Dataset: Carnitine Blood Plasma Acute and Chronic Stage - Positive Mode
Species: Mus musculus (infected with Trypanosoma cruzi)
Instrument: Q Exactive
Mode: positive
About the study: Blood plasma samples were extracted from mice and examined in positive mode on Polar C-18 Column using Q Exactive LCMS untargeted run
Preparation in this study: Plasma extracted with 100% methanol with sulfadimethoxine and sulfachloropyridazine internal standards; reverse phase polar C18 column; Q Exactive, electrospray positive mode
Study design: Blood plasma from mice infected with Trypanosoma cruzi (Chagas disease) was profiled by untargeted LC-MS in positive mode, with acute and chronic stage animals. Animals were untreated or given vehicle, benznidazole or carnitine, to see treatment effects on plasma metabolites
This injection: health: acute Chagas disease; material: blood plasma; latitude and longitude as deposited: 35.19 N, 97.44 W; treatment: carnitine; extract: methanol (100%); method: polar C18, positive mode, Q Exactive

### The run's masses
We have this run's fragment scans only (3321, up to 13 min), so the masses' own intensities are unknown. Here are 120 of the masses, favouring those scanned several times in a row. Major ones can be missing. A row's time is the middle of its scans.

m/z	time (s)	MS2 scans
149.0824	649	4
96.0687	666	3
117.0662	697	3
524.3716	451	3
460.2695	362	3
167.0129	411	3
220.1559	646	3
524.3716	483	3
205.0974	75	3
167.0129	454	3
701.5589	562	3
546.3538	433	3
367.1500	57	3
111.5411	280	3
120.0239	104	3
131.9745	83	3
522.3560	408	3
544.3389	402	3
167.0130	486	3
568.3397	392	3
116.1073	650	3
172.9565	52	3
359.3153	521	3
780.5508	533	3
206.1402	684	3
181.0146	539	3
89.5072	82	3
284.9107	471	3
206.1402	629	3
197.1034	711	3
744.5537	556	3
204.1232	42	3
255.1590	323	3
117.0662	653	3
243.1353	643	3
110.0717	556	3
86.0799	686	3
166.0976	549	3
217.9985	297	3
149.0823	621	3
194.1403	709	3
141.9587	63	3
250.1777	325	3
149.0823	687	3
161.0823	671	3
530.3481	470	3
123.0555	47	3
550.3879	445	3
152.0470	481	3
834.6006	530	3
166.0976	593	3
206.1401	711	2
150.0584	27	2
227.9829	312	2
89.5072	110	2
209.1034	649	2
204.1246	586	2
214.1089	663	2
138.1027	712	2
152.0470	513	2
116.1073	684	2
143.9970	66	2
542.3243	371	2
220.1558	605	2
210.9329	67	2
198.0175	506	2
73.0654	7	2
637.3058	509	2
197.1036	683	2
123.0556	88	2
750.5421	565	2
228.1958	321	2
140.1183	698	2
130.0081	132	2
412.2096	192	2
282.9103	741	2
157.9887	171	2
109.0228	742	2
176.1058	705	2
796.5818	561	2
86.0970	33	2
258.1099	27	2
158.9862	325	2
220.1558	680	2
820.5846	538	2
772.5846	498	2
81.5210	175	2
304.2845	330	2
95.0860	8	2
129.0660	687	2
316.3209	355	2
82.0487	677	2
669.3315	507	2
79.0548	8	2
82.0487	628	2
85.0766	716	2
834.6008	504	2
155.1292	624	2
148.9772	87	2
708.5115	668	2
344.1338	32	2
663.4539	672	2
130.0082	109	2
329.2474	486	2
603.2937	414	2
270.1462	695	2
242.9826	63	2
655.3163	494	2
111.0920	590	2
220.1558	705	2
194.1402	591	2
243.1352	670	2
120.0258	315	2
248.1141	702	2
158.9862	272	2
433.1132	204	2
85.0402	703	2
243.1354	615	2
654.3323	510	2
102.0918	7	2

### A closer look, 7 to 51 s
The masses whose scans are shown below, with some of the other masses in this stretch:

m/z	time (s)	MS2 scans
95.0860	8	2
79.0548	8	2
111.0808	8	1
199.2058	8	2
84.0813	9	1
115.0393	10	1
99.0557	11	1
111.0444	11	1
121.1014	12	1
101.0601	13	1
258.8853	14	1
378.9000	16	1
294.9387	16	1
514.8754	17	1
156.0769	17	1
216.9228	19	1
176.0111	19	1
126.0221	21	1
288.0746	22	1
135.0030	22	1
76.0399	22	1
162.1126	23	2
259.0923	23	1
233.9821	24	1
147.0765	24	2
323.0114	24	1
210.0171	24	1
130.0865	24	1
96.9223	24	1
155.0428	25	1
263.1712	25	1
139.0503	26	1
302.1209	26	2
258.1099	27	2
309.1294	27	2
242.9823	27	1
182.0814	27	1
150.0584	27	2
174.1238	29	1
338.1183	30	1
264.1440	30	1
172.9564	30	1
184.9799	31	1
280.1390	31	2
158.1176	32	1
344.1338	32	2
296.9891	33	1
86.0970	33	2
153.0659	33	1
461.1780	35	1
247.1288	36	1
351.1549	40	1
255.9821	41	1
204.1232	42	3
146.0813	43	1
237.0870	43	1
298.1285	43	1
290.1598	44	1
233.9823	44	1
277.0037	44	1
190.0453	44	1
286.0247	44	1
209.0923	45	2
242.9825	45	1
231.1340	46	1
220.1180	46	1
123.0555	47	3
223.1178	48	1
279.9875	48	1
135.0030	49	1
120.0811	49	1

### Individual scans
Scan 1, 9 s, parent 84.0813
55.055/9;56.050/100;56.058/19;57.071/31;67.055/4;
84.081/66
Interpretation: Ion C5H10N+, likely [M+H]+ of C5H9N; structure open. (p = 0.85).
Fragment ions:
- 55.055 = C4H7+ loss of CH3N
- 56.050 = C3H6N+ loss of C2H4
- 57.071 = C4H9+ loss of HCN
- 84.081 = precursor
Ranked candidates for C5H9N [M+H]+:
- Pentanenitrile, CCCCC#N: 0.34
- 2-Methylbutyronitrile, CCC(C)C#N: 0.21
- Isovaleronitrile, CC(C)CC#N: 0.06
- 3-methyl-1-azabicyclo[2.1.0]pentane, CC1CN2CC12: 0.06
- 3-ethyl-2-methyl-2H-azirine, CCC1=NC1C: 0.04
- other: 0.29

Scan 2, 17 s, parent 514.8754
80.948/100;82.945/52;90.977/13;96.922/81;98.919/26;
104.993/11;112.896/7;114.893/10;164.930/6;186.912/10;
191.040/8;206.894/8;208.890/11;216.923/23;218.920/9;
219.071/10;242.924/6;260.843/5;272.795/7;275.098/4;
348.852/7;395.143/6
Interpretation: Reads as inorganic or metal-containing ion. (p = 0.80)

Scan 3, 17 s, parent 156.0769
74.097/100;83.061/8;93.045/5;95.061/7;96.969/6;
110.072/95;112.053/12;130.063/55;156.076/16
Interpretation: Ion formula C6H10N3O2+; adduct and structure open.

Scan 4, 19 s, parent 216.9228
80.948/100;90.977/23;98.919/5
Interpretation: Reads as salt cluster ion (C2O2ClF3Na3+). (p = 0.97)

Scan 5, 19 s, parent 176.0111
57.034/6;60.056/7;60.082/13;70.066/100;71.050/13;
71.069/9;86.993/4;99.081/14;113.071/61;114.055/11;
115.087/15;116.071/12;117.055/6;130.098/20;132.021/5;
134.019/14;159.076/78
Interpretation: Small ions: 71.050 C4H7O+, 57.034 C3H5O+. No formula scored well. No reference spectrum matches.

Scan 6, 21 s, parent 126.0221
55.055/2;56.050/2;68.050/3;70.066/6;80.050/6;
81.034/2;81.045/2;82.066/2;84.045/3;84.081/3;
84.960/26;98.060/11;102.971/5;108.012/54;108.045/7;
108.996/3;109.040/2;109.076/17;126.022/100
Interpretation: Taurine, NCCS(=O)(=O)O; C2H7NO3S, [M+H]+. No standard was run.

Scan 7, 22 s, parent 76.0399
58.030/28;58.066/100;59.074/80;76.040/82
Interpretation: Best ion formula, uncertain: C2H6NO2+. Much of the strong signal is not assigned to this ion.

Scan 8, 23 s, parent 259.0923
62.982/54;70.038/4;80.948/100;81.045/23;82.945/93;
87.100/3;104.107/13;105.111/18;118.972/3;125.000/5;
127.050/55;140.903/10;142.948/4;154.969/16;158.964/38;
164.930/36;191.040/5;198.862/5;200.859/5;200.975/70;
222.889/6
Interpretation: Best ion formula, uncertain: C10H15N2O6+. This ion alone may not settle the call. Much of the strong signal is not assigned to this ion.

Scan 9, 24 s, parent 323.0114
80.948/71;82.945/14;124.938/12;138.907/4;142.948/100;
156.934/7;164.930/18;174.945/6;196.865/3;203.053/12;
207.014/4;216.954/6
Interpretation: Reads as inorganic or metal-containing ion. (p = 0.80)

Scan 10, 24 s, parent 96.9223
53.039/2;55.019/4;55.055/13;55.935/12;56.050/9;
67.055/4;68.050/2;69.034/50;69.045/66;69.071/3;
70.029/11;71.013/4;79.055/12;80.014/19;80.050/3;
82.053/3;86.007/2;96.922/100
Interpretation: No formula scored well. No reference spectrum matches.

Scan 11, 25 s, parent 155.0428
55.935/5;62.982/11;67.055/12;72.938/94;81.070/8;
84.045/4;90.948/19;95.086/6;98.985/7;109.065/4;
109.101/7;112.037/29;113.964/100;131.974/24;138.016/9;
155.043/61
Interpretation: Best ion formula, uncertain: C4H8N2NaO3+. Much of the strong signal is not assigned to this ion.

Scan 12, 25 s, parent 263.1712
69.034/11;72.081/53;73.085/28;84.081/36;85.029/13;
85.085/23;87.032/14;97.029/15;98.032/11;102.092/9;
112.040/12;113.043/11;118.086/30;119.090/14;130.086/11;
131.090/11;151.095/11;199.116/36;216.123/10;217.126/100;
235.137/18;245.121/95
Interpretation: Small ions: 118.086 C5H12NO2+, 102.092 C5H12NO+, 84.081 C5H10N+, 72.081 C4H10N+. No formula scored well. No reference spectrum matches.

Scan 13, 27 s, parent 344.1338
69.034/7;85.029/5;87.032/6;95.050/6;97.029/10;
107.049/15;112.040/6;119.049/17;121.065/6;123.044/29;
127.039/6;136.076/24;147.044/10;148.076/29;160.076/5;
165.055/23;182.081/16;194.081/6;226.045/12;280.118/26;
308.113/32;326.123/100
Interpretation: Ion formula C15H22NO8+; adduct and structure open. (p = 1.00). Class: Carboxylic acids and derivatives.
Fragment ions:
- 69.034 = C4H5O+
- 85.029 = C4H5O2+
- 95.050 = C6H7O+
- 97.029 = C5H5O2+
- 107.049 = C7H7O+
- 112.040 = C5H6NO2+
- 119.049 = C8H7O+
- 121.065 = C8H9O+
- 123.044 = C7H7O2+
- 127.039 = C6H7O3+
- 136.076 = C8H10NO+
- 147.044 = C9H7O2+
- 148.076 = C9H10NO+
- 160.076 = C10H10NO+
- 165.055 = C9H9O3+
- 182.081 = C9H12NO3+
- 194.081 = C10H12NO3+
- 308.113 = C15H18NO6+ loss of 2 H2O

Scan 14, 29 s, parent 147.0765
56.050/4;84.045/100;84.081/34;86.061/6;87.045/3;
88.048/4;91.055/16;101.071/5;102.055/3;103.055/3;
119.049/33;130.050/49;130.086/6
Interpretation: Likely Glutamine, NC(=O)CCC(N)C(=O)O (C5H10N2O3, [M+H]+). (p = 0.79).
Fragment ions:
- 84.045 = C4H6NO+ loss of CH5NO2
- 86.061 = C4H8NO+ loss of CH3NO2
- 101.071 = C4H9N2O+ loss of CH2O2
- 130.050 = C5H8NO3+ loss of NH3
Ranked candidates for C5H10N2O3 [M+H]+:
- Glutamine, NC(=O)CCC(N)C(=O)O: 0.79
- other: 0.21

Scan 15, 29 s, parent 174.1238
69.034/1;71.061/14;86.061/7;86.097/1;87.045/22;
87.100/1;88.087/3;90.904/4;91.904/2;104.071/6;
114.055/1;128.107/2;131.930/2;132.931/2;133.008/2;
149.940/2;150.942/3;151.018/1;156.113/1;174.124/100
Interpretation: Ion C7H16N3O2+, likely [M+H]+ of C7H15N3O2; structure open. (p = 0.84).
Fragment ions:
- 69.034 = C4H5O+
- 71.061 = C3H7N2+
- 86.061 = C4H8NO+ loss of C3H8N2O
- 86.097 = C5H12N+ loss of C2H4N2O2
- 87.045 = C4H7O2+ loss of C3H9N3
- 88.087 = C3H10N3+ loss of C4H6O2
- 104.071 = C4H10NO2+ loss of C3H6N2
- 114.055 = C5H8NO2+ loss of C2H8N2
- 174.124 = precursor
Ranked candidates for C7H15N3O2 [M+H]+:
- 4-[[amino(dimethylamino)methylidene]amino]butanoic acid, CN(C)C(N)=NCCCC(=O)O: 0.16
- CN=C(NC)NCCCC(=O)O (in silico): 0.14
- other: 0.70

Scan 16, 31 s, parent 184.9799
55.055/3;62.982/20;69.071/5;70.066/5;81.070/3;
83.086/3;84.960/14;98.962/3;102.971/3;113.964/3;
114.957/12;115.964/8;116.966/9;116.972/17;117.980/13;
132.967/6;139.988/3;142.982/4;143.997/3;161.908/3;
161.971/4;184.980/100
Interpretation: Reads as inorganic or metal-containing ion. (p = 0.80)

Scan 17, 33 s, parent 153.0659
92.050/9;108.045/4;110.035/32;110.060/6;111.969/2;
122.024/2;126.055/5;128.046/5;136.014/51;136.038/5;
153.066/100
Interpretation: Ion formula C7H9N2O2+; adduct and structure open.

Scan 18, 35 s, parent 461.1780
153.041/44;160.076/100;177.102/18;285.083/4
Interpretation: No formula scored well. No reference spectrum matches.

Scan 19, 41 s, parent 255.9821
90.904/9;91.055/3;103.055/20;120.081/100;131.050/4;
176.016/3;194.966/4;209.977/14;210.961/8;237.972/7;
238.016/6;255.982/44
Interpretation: Precursor loses CH2O2 to 209.977. No formula scored well. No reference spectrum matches.

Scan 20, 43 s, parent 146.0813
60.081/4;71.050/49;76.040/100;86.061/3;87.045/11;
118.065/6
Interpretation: Tentatively N-Isobutyrylglycine, CC(C)C(=O)NCC(=O)O (C6H11NO3, [M+H]+). (p = 0.66).
Fragment ions:
- 60.081 = C3H10N+ loss of C3H2O3
- 71.050 = C4H7O+ loss of C2H5NO2
- 76.040 = C2H6NO2+ loss of C4H6O
- 87.045 = C4H7O2+ loss of C2H5NO
Ranked candidates for C6H11NO3 [M+H]+:
- N-Isobutyrylglycine, CC(C)C(=O)NCC(=O)O: 0.66
- N-butyrylglycine, CCCC(=O)NCC(=O)O: 0.11
- other: 0.23

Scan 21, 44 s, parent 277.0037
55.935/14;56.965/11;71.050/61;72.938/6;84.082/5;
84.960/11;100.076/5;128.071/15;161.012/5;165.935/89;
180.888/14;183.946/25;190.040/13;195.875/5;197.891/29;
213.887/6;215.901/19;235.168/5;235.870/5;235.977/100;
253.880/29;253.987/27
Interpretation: Reads as inorganic or metal-containing ion. (p = 0.65)

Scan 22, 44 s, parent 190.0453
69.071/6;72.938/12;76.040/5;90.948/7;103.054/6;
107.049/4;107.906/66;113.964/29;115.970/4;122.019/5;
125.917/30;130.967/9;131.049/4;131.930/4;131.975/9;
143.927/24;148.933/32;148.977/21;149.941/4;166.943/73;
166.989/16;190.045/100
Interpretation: Comes out with scan 20, and the two masses fit one molecule, C6H11NO3, as [M+H]+ there and [M+2Na-H]+ here. Without that clue: Small ions: 103.054 C8H7+, 76.040 C2H6NO2+. No formula scored well. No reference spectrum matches.

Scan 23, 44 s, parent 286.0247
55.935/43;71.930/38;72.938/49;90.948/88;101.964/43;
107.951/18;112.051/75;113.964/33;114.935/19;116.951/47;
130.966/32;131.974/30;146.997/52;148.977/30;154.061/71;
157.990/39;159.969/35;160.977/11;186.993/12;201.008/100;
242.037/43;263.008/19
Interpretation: Reads as inorganic or metal-containing ion. (p = 0.80)

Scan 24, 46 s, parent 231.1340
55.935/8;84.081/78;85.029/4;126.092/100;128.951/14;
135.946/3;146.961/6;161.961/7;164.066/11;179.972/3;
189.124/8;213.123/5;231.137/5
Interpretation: Likely N,N'-Diacetyl-lysine, CC(=O)NCCCCC(NC(C)=O)C(=O)O (C10H18N2O4, [M+H]+). (p = 0.77).
Fragment ions:
- 84.081 = C5H10N+
- 126.092 = C7H12NO+
- 189.124 = C8H17N2O3+ loss of C2H2O
- 213.123 = C10H17N2O3+ loss of H2O
- 231.137 = precursor
Ranked candidates for C10H18N2O4 [M+H]+:
- N,N'-Diacetyl-lysine, CC(=O)NCCCCC(NC(C)=O)C(=O)O: 0.77
- other: 0.23

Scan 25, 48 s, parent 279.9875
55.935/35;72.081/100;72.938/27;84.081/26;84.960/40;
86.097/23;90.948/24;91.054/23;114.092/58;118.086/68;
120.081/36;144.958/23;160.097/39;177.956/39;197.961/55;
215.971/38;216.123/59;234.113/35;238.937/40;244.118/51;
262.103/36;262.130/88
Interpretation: Reads as inorganic or metal-containing ion. A better scan would help confirm this. (p = 0.78)

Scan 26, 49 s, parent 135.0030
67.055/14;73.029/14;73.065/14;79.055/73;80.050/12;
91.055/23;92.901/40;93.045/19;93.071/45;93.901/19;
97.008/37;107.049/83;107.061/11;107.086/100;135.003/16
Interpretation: No formula scored well. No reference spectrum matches.

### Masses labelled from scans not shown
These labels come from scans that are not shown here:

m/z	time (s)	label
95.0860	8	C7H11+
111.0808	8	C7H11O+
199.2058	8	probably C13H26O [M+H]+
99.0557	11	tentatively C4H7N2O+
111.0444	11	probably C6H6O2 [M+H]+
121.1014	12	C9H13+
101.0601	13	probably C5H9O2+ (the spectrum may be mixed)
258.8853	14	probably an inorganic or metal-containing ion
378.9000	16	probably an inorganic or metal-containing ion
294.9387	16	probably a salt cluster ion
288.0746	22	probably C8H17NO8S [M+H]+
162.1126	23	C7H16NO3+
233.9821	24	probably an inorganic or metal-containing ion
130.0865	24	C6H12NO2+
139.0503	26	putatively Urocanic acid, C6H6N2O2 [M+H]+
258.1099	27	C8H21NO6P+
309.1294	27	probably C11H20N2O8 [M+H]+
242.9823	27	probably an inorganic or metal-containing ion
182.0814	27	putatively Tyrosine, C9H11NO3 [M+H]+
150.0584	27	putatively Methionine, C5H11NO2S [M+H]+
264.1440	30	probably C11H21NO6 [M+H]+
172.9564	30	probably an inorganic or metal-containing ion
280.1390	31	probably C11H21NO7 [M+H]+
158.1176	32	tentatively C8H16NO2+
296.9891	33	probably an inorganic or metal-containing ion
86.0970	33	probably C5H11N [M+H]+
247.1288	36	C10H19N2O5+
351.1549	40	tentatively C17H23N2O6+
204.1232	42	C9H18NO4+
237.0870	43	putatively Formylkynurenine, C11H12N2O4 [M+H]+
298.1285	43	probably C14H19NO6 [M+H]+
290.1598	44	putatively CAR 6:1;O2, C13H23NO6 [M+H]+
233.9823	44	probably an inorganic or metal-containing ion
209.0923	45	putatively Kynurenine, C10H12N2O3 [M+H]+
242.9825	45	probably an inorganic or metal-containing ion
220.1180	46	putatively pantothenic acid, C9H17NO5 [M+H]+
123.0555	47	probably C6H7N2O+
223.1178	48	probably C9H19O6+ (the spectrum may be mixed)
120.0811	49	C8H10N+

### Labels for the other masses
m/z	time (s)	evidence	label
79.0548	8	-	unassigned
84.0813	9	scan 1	probably C5H9N [M+H]+
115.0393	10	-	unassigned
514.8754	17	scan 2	probably an inorganic or metal-containing ion
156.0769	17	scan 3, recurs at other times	probably C6H10N3O2+ (perhaps background, or a peak's tail)
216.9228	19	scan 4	probably a salt cluster ion
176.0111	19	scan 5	unassigned
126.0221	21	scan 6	likely Taurine, C2H7NO3S [M+H]+
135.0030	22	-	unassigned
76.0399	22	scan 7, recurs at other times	tentatively C2H6NO2+ (the spectrum may be mixed) (perhaps background, or a peak's tail)
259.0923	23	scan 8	tentatively C10H15N2O6+ (the spectrum may be mixed)
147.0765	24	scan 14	likely Glutamine, C5H10N2O3 [M+H]+
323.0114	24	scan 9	probably an inorganic or metal-containing ion
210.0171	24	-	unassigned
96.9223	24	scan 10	unassigned
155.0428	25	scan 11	tentatively C4H8N2NaO3+ (the spectrum may be mixed)
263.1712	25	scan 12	unassigned
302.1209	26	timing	probably [M+Na]+ of the molecule that gives 280.1390 (C11H21NO7)
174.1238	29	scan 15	probably C7H15N3O2 [M+H]+
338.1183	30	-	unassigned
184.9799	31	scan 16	probably an inorganic or metal-containing ion
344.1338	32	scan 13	C15H22NO8+
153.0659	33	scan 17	probably C7H9N2O2+
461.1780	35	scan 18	unassigned
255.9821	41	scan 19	unassigned
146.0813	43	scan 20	tentatively N-Isobutyrylglycine, C6H11NO3 [M+H]+
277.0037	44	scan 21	probably an inorganic or metal-containing ion
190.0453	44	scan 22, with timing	probably [M+2Na-H]+ of the molecule that gives 146.0813 (tentatively N-Isobutyrylglycine)
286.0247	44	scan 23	probably an inorganic or metal-containing ion
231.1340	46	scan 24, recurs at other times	likely N,N'-Diacetyl-lysine, C10H18N2O4 [M+H]+ (perhaps background, or a peak's tail)
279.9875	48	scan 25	probably an inorganic or metal-containing ion
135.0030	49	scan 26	unassigned

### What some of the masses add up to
- At 31 s, 2 masses probably come from one molecule, C11H21NO7: 280.1390 [M+H]+ and 302.1209 [M+Na]+.
- At 43 s, 2 masses probably come from one molecule, tentatively N-Isobutyrylglycine (C6H11NO3): 146.0813 [M+H]+ and 190.0453 [M+2Na-H]+.